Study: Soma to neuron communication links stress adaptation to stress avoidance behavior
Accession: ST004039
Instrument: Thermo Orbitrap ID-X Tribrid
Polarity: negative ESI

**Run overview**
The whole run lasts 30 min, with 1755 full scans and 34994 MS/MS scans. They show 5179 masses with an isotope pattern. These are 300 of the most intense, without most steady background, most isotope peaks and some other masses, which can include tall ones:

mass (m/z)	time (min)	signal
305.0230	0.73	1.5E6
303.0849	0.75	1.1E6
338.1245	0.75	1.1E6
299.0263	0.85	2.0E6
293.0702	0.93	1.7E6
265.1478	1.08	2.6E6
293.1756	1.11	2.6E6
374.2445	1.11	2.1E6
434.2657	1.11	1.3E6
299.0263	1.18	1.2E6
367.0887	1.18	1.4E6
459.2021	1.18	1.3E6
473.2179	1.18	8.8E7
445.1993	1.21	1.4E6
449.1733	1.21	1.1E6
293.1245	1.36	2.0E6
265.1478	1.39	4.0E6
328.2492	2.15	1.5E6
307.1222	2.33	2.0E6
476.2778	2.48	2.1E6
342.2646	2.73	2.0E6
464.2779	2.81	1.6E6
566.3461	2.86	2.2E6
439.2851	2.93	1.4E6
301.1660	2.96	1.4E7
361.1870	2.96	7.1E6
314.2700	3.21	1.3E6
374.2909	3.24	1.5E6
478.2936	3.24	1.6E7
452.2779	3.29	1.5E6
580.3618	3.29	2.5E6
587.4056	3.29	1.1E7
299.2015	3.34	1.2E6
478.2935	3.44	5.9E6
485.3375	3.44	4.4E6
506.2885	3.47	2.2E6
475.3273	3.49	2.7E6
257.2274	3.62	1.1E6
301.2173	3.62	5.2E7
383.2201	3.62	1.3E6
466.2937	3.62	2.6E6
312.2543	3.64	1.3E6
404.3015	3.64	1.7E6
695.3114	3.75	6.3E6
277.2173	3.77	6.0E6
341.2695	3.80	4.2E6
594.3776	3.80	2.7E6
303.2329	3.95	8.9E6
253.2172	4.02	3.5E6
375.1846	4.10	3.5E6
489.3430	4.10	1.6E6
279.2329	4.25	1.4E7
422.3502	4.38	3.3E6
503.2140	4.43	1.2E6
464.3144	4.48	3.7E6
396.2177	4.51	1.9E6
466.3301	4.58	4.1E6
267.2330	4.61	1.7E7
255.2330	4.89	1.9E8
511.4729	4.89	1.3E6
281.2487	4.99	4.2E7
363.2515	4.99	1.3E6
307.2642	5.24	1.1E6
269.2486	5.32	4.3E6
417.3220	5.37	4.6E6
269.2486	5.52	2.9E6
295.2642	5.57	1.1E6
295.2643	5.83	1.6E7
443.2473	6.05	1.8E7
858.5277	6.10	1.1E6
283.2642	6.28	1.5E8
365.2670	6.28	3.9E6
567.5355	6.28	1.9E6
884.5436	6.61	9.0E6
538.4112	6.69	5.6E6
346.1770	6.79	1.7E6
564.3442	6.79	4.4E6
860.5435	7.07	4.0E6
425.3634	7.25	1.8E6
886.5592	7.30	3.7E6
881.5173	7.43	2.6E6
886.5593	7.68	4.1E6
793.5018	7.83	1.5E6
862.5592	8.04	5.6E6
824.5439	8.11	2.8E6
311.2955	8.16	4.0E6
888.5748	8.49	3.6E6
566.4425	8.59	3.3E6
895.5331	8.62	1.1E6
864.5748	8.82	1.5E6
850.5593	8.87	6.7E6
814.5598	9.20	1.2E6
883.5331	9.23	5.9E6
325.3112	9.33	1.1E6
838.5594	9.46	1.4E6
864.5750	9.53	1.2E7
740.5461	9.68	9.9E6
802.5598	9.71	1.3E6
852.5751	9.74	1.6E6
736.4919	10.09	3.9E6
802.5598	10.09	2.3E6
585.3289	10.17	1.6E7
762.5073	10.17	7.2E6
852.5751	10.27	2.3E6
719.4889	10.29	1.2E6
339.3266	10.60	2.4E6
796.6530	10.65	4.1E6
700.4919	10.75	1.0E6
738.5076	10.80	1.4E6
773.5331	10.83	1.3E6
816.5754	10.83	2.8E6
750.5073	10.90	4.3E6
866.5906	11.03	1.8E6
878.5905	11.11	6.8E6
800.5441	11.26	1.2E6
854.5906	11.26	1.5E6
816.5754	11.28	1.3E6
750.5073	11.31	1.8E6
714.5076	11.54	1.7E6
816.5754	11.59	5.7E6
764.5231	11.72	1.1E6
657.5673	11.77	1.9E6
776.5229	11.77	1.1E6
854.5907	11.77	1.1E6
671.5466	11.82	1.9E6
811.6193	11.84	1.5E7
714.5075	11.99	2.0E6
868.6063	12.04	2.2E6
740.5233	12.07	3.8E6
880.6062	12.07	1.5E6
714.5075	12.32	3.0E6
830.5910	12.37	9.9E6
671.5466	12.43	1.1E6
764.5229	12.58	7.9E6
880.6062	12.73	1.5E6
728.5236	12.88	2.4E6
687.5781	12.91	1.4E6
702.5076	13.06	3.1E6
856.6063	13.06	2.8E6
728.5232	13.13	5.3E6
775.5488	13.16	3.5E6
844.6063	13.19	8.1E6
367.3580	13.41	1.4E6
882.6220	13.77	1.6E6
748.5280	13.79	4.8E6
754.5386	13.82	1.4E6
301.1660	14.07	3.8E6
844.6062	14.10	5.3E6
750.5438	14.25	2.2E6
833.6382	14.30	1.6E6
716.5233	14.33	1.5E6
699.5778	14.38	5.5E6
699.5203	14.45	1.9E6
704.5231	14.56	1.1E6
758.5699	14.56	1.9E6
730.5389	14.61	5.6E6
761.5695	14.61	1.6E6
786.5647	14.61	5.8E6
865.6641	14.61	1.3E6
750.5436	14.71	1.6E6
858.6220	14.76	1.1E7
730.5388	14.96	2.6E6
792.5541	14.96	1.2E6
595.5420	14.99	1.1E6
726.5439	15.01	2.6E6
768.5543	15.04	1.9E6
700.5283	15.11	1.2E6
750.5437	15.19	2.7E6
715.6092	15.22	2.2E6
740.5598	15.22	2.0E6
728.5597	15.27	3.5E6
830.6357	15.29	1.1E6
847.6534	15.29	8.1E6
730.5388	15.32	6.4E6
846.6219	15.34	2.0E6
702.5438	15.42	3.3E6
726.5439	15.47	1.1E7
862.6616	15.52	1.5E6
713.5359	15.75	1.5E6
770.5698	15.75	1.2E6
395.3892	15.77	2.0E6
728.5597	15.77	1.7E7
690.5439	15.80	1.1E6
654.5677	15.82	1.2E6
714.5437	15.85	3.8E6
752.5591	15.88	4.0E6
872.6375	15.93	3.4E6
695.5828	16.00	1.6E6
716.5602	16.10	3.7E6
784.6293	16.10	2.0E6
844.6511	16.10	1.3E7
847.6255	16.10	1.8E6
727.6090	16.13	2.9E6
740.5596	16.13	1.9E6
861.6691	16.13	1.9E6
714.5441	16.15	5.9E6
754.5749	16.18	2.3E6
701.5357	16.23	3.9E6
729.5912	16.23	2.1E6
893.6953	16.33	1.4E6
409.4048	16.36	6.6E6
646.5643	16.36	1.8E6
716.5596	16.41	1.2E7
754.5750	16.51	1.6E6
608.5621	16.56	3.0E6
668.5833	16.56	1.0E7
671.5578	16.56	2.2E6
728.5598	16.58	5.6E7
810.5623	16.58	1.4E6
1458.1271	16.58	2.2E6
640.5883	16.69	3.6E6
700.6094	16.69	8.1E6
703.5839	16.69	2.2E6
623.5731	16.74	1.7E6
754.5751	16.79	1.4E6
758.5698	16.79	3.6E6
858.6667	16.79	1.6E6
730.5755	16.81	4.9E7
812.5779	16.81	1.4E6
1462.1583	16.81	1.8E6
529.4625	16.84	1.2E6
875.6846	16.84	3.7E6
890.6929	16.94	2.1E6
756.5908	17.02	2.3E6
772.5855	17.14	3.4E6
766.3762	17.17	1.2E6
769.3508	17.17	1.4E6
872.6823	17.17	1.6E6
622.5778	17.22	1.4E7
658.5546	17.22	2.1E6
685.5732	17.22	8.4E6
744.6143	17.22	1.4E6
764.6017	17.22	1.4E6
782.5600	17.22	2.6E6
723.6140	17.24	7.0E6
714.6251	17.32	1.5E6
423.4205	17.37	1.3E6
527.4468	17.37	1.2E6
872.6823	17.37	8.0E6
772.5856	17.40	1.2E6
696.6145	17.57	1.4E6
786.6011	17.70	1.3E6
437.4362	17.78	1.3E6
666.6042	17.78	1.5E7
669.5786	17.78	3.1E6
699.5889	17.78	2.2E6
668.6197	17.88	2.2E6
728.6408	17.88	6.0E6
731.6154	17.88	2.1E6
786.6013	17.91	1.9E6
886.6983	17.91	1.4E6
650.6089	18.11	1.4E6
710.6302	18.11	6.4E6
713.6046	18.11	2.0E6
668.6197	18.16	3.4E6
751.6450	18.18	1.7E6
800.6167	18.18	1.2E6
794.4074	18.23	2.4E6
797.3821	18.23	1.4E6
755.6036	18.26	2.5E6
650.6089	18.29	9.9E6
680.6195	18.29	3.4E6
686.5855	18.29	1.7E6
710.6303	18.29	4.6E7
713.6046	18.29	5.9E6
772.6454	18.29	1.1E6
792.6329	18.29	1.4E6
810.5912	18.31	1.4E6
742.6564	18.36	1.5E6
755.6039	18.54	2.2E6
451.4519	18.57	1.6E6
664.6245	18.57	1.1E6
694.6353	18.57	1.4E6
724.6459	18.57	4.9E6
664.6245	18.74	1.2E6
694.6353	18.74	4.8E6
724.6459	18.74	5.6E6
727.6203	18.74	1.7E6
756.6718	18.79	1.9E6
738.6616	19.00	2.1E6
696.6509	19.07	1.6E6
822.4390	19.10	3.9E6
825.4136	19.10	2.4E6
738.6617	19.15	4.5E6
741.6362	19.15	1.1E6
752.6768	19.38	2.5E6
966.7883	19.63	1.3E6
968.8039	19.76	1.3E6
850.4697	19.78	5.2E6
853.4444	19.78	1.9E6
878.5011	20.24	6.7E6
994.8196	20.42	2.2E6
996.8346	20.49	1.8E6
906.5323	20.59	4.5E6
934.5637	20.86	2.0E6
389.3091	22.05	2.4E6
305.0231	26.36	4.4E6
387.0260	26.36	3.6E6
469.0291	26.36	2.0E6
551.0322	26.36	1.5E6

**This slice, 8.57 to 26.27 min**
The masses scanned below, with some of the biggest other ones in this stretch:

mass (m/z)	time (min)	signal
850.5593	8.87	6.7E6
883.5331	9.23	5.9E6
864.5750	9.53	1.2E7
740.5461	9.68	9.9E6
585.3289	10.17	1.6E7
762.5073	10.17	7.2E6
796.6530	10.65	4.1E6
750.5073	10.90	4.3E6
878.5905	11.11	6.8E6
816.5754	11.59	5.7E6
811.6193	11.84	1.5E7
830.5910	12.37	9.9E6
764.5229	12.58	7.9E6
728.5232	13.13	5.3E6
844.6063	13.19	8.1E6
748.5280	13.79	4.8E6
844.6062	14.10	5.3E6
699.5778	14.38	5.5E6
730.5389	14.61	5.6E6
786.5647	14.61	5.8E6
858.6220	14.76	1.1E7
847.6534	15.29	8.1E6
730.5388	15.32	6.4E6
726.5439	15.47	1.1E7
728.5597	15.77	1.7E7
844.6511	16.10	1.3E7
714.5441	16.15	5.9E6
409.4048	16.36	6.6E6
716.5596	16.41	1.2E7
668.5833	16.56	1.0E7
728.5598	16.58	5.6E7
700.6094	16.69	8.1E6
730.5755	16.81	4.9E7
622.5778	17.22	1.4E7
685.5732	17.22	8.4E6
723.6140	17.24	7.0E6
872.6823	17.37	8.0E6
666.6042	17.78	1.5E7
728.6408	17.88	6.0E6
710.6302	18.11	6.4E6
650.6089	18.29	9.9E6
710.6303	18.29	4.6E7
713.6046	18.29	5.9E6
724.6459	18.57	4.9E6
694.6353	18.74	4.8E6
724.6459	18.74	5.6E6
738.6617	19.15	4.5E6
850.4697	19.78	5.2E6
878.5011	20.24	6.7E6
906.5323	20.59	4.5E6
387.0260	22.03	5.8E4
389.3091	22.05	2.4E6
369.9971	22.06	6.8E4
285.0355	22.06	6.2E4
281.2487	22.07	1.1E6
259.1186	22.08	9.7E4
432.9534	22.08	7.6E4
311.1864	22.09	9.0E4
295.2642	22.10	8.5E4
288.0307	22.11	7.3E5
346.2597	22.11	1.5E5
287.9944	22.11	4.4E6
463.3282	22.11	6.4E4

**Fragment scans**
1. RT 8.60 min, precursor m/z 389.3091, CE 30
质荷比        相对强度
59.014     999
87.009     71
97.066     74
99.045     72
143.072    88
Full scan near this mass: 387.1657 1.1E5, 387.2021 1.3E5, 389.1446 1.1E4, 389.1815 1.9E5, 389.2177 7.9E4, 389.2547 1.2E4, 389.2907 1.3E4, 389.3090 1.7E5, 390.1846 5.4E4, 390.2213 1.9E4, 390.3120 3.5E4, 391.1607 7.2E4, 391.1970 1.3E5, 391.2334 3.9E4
Ranked ion formulas (unconfirmed): C22H45O3S-, score 0.87. The first would be C22H46O3S as [M-H]-. If C22H45O3S-: peaks explained: 143.072 C7H11O3-, 99.045 C5H7O2-, 97.066 C6H9O-, 87.009 C3H3O3-, 59.014 C2H3O2-. The spectrum may be mixed.

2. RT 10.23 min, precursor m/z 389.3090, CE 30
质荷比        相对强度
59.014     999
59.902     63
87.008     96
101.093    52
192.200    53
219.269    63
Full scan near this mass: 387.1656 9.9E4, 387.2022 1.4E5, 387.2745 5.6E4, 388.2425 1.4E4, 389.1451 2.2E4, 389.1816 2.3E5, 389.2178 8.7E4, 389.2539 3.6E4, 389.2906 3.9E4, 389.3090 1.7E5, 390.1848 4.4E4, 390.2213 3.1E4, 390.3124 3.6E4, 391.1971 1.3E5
Ranked ion formulas (unconfirmed): C22H45O3S-, score 0.27. The spectrum may be mixed.

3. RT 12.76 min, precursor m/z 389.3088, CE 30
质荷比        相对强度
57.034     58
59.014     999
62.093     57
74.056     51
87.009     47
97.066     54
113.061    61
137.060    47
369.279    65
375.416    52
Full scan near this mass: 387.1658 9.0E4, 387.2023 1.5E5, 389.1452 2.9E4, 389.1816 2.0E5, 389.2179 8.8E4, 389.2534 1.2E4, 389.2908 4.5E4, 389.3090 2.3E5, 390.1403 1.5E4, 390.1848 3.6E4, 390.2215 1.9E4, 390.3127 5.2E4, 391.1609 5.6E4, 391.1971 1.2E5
Ranked ion formulas (unconfirmed): C22H45O3S-, score 0.44. The spectrum may be mixed.

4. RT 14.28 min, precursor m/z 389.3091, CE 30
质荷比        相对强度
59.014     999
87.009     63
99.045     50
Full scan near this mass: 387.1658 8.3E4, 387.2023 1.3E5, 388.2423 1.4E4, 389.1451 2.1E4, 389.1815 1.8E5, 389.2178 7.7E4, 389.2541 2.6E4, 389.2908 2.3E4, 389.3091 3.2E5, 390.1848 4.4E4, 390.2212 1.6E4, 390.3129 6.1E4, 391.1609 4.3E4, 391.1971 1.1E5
Ranked ion formulas (unconfirmed): C22H45O3S-, score 0.84. The first would be C22H46O3S as [M-H]-. If C22H45O3S-: fragments: 99.045 C5H7O2-, 87.009 C3H3O3-, 59.014 C2H3O2-. The spectrum may be mixed.

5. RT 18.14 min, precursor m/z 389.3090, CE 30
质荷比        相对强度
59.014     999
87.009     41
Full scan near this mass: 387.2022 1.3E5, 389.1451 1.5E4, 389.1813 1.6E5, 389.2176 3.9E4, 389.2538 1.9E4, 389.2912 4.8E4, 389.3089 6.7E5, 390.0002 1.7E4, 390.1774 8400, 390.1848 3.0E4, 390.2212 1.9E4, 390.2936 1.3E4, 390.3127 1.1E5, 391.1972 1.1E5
Best ion formula, uncertain: C22H45O3S-. This scan alone may not settle the call. (p = 0.71).
Fragment ions:
87.009 = C3H3O3-
59.014 = C2H3O2-

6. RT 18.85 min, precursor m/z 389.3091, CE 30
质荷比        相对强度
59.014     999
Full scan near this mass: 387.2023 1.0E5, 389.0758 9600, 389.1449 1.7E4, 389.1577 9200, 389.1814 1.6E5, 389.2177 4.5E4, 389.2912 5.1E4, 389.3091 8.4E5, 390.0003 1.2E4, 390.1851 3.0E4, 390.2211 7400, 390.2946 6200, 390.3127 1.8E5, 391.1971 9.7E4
Best ion formula, uncertain: C22H45O3S-. This scan alone may not settle the call. (p = 0.71).
Fragment ions:
59.014 = C2H3O2-

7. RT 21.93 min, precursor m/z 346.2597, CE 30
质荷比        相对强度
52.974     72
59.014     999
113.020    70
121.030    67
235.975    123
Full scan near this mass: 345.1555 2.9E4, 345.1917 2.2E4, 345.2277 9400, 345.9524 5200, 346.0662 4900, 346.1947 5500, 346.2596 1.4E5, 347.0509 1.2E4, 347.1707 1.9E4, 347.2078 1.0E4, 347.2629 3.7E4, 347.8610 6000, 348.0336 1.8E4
Composition C18H36NO5-; not identified further. (p = 0.96).
Fragment ions:
121.030 = C7H5O2-
59.014 = C2H3O2-

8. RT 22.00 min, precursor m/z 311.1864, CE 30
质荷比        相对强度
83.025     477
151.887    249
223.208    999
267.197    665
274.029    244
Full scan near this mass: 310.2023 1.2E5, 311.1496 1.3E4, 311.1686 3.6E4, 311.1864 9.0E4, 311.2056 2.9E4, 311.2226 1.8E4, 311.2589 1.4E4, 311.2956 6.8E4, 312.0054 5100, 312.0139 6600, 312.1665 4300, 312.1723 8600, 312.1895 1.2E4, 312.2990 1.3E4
Ion C17H27O5-, likely [M-H]- of C17H28O5; structure open. (p = 0.74) The spectrum may be mixed.
Fragment ions:
267.197 = C16H27O3- (loss of CO2)
223.208 = C15H27O- (loss of C2O4)
Ranked candidates for C17H28O5 [M-H]-:
COC(C)(C)CCCC(C)CC=C(C(=O)O)C(C)=CC(=O)O (36%)
5-oxo-2-(1-oxododecan-2-yl)oxolane-2-carboxylic acid, CCCCCCCCCCC(C=O)C1(C(=O)O)CCC(=O)O1 (6%)
something else (58%)

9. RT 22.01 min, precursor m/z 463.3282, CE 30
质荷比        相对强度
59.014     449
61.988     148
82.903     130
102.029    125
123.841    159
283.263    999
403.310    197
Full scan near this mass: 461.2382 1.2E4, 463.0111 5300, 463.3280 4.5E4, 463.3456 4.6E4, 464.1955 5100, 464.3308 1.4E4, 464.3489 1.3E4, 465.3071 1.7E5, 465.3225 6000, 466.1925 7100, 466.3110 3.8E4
Best ion formula, uncertain: C24H47O8-. Another ion of the same compound would help confirm this. (p = 0.79) The spectrum may be mixed.
Fragment ions:
283.263 = C18H35O2-
59.014 = C2H3O2-

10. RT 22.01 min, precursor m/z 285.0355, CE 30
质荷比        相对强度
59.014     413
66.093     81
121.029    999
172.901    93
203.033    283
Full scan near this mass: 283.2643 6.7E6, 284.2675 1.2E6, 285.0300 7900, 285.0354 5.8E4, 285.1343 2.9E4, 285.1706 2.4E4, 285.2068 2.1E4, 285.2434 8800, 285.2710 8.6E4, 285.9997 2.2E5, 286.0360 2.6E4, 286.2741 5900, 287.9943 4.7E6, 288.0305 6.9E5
Unknown. The spectrum may be mixed.

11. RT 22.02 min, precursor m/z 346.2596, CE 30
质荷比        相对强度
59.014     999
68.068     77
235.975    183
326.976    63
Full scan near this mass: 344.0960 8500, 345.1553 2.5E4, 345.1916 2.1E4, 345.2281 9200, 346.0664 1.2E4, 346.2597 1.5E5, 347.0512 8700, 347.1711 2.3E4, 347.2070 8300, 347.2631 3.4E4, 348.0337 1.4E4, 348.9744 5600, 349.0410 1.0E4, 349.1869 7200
Composition C18H36NO5-; not identified further. (p = 0.97).
Fragment ions:
59.014 = C2H3O2-

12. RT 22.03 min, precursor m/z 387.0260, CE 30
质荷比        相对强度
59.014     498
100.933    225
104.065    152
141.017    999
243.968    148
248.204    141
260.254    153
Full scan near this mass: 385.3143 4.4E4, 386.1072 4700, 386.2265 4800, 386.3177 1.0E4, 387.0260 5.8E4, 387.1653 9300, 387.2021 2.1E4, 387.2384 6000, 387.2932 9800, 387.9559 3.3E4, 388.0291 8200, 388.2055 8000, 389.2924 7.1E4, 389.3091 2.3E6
Likely salt cluster ion: C10H15O10Na4-. (p = 0.89) The spectrum may be mixed.

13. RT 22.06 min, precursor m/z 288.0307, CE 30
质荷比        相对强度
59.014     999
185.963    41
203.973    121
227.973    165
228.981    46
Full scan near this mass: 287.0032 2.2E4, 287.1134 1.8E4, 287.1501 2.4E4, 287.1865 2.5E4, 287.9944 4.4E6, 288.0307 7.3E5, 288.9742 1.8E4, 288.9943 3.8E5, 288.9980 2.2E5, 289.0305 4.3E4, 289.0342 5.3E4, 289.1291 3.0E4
Ranked ion formulas (unconfirmed): C7H15NO7PS-, score 0.12. The spectrum may be mixed.

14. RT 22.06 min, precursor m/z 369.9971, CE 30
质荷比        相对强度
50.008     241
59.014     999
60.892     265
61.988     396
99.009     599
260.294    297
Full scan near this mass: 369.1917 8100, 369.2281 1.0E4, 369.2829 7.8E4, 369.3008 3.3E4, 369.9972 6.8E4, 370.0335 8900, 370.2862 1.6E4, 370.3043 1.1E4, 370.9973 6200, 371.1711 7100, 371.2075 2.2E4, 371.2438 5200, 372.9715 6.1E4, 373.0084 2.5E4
Ranked ion formulas (unconfirmed): C13H9NO10P-, score 0.16. The spectrum may be mixed.

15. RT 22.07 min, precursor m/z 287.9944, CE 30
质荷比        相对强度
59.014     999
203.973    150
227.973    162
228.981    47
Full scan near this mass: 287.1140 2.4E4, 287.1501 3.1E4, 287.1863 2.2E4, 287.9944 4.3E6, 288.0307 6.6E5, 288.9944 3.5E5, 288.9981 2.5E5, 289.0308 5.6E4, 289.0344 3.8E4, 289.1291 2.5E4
Neutral losses: C2H4O2 to 227.973. Ranked ion formulas (unconfirmed): C8H8N3O5P2-, score 0.57; C6H11NO8PS-, score 0.22. The first would be C8H9N3O5P2 as [M-H]-. If C8H8N3O5P2-: fragment formulas: 227.973 C6H4N3O3P2-, 203.973 C4H4N3O3P2-, 59.014 C2H3O2-.

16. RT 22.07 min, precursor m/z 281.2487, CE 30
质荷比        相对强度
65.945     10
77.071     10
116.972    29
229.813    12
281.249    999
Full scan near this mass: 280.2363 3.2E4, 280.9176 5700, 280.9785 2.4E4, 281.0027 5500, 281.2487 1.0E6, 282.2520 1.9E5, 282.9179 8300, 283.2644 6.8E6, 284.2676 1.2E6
Best ion formula, uncertain: C18H33O2-. This scan alone may not settle the call.

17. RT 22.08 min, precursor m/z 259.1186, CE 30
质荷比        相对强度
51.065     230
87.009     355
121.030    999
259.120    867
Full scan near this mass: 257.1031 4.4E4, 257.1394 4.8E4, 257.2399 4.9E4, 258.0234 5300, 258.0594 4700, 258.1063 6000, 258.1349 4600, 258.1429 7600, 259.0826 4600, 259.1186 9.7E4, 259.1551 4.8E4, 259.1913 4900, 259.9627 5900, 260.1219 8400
Best ion formula, uncertain: C12H19O6-. (p = 0.54).
Fragment ions:
259.120 = C12H19O6- (precursor)
121.030 = C7H5O2-
87.009 = C3H3O3-

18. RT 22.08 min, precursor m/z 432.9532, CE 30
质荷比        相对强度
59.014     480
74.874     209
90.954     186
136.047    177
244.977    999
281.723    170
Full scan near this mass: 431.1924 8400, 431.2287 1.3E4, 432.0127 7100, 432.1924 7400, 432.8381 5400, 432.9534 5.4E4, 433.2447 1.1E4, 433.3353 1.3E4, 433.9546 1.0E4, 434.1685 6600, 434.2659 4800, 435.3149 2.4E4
Reads as inorganic or metal-containing ion. (p = 0.65)

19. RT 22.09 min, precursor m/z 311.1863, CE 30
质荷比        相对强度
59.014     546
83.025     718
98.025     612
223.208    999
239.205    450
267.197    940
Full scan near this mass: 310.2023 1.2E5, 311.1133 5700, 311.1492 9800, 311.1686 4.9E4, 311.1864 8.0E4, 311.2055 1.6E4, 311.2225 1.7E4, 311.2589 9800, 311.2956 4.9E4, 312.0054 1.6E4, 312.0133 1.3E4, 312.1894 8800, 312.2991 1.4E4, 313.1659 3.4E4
Composition C17H27O5-; not identified further. This scan alone may not settle the call. The spectrum may be mixed.

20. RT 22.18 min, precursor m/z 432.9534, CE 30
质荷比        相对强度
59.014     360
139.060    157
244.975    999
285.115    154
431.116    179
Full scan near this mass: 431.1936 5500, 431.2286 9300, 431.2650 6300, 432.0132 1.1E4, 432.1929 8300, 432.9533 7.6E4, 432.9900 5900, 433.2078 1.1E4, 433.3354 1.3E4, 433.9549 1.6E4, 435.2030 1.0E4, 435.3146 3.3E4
Reads as inorganic or metal-containing ion. This scan alone may not settle the call. (p = 0.78)

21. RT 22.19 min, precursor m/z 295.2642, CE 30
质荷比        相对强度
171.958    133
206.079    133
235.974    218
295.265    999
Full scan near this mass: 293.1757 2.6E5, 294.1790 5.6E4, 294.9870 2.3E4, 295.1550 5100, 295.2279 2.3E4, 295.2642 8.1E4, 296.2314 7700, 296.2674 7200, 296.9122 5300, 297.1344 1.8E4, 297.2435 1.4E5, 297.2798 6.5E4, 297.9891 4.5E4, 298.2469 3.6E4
Best ion formula, uncertain: C19H35O2-. This scan alone may not settle the call.

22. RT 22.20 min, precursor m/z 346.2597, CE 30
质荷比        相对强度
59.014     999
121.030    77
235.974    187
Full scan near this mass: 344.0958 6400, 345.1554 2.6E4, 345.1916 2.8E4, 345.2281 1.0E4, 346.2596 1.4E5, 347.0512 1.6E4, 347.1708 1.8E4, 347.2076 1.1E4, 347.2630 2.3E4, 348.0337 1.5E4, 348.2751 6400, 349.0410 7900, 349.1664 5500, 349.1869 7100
Composition C18H36NO5-; not identified further. (p = 0.98).
Fragment ions:
121.030 = C7H5O2-
59.014 = C2H3O2-
Ranked candidates for C16H33NO3 [M+CH3COO]-:
Lauryl diethanolamide, CCCCCCCCCCCC(=O)N(CCO)CCO (28%)
N-[2-(2-hydroxyethoxy)ethyl]dodecanamide, CCCCCCCCCCCC(=O)NCCOCCO (4%)
something else (68%)

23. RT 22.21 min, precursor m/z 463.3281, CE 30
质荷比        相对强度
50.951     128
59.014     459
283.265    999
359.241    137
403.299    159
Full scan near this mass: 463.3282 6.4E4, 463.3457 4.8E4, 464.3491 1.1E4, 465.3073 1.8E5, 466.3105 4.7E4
Composition C24H47O8-; not identified further. Another ion of the same compound would help confirm this. (p = 0.93).
Fragment ions:
283.265 = C18H35O2-
59.014 = C2H3O2-

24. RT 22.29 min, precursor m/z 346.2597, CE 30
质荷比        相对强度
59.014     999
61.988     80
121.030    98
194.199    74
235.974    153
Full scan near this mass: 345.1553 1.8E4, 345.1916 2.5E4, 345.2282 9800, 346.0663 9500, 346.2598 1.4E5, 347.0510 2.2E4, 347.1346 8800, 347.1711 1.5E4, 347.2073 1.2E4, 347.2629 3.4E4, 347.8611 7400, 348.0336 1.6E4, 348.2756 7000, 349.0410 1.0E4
Composition C18H36NO5-; not identified further. (p = 0.98).
Fragment ions:
121.030 = C7H5O2-
59.014 = C2H3O2-
Ranked candidates for C16H33NO3 [M+CH3COO]-:
Lauryl diethanolamide, CCCCCCCCCCCC(=O)N(CCO)CCO (28%)
N-[2-(2-hydroxyethoxy)ethyl]dodecanamide, CCCCCCCCCCCC(=O)NCCOCCO (4%)
something else (68%)

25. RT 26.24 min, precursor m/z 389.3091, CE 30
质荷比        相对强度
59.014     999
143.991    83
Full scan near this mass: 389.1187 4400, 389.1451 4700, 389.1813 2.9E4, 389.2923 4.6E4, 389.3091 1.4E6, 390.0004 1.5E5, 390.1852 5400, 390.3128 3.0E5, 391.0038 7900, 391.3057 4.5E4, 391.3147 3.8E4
Ranked ion formulas (unconfirmed): C22H45O3S-, score 0.40.

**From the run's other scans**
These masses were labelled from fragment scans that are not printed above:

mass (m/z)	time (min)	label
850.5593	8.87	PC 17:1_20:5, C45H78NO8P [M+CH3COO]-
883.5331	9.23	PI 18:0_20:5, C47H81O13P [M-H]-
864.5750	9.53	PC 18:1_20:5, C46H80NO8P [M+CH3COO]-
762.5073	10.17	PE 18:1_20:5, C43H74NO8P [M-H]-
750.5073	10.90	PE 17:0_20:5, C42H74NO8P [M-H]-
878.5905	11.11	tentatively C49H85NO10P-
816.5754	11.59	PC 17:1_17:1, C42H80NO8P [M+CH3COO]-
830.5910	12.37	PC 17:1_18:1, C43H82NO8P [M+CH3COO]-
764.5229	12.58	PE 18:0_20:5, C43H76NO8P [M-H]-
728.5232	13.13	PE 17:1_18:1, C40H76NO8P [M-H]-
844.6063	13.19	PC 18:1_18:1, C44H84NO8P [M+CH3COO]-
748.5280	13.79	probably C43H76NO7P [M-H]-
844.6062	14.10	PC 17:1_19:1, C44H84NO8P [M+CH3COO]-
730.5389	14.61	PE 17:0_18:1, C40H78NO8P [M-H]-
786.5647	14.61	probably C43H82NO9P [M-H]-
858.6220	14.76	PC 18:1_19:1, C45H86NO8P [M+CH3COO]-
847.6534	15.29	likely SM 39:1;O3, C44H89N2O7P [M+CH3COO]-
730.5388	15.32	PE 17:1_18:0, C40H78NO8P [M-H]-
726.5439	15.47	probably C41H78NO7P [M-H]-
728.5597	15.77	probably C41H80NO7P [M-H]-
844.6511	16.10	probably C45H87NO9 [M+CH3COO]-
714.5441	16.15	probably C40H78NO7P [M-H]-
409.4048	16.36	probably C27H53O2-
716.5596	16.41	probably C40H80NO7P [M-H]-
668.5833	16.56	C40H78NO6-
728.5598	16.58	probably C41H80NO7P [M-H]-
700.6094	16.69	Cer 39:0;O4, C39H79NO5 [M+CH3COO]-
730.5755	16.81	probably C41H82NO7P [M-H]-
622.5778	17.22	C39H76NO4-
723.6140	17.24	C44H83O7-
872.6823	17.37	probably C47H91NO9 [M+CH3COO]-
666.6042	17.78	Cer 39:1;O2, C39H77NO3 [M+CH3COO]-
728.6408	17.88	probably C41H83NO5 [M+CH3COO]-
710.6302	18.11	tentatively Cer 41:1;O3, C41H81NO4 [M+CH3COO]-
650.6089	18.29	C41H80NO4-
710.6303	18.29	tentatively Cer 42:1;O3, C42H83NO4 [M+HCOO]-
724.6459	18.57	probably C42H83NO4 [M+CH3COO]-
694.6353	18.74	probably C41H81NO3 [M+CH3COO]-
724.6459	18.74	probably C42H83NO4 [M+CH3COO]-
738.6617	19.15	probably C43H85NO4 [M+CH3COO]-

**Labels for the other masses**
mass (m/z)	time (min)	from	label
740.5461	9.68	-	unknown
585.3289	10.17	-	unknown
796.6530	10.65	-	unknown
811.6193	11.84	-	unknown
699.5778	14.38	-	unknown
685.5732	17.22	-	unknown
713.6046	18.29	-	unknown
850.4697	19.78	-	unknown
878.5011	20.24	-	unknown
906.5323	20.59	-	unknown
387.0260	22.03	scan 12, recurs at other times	probably a salt cluster ion (perhaps background, or a peak's tail)
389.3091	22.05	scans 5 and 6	tentatively C22H45O3S-
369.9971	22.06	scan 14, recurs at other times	unknown (perhaps background, or a peak's tail)
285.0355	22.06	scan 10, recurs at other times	unknown (perhaps background, or a peak's tail)
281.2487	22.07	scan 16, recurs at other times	tentatively C18H33O2- (perhaps background, or a peak's tail)
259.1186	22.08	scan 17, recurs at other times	tentatively C12H19O6- (perhaps background, or a peak's tail)
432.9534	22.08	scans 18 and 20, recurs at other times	probably an inorganic or metal-containing ion (perhaps background, or a peak's tail)
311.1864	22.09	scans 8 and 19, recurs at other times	probably C17H28O5 [M-H]- (the spectrum may be mixed) (perhaps background, or a peak's tail)
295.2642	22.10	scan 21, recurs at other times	tentatively C19H35O2- (perhaps background, or a peak's tail)
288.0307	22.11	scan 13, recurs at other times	unknown (perhaps background, or a peak's tail)
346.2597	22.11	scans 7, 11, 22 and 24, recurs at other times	C18H36NO5- (perhaps background, or a peak's tail)
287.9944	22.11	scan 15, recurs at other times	unknown (perhaps background, or a peak's tail)
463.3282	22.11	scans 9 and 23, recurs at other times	tentatively C24H47O8- (the spectrum may be mixed) (perhaps background, or a peak's tail)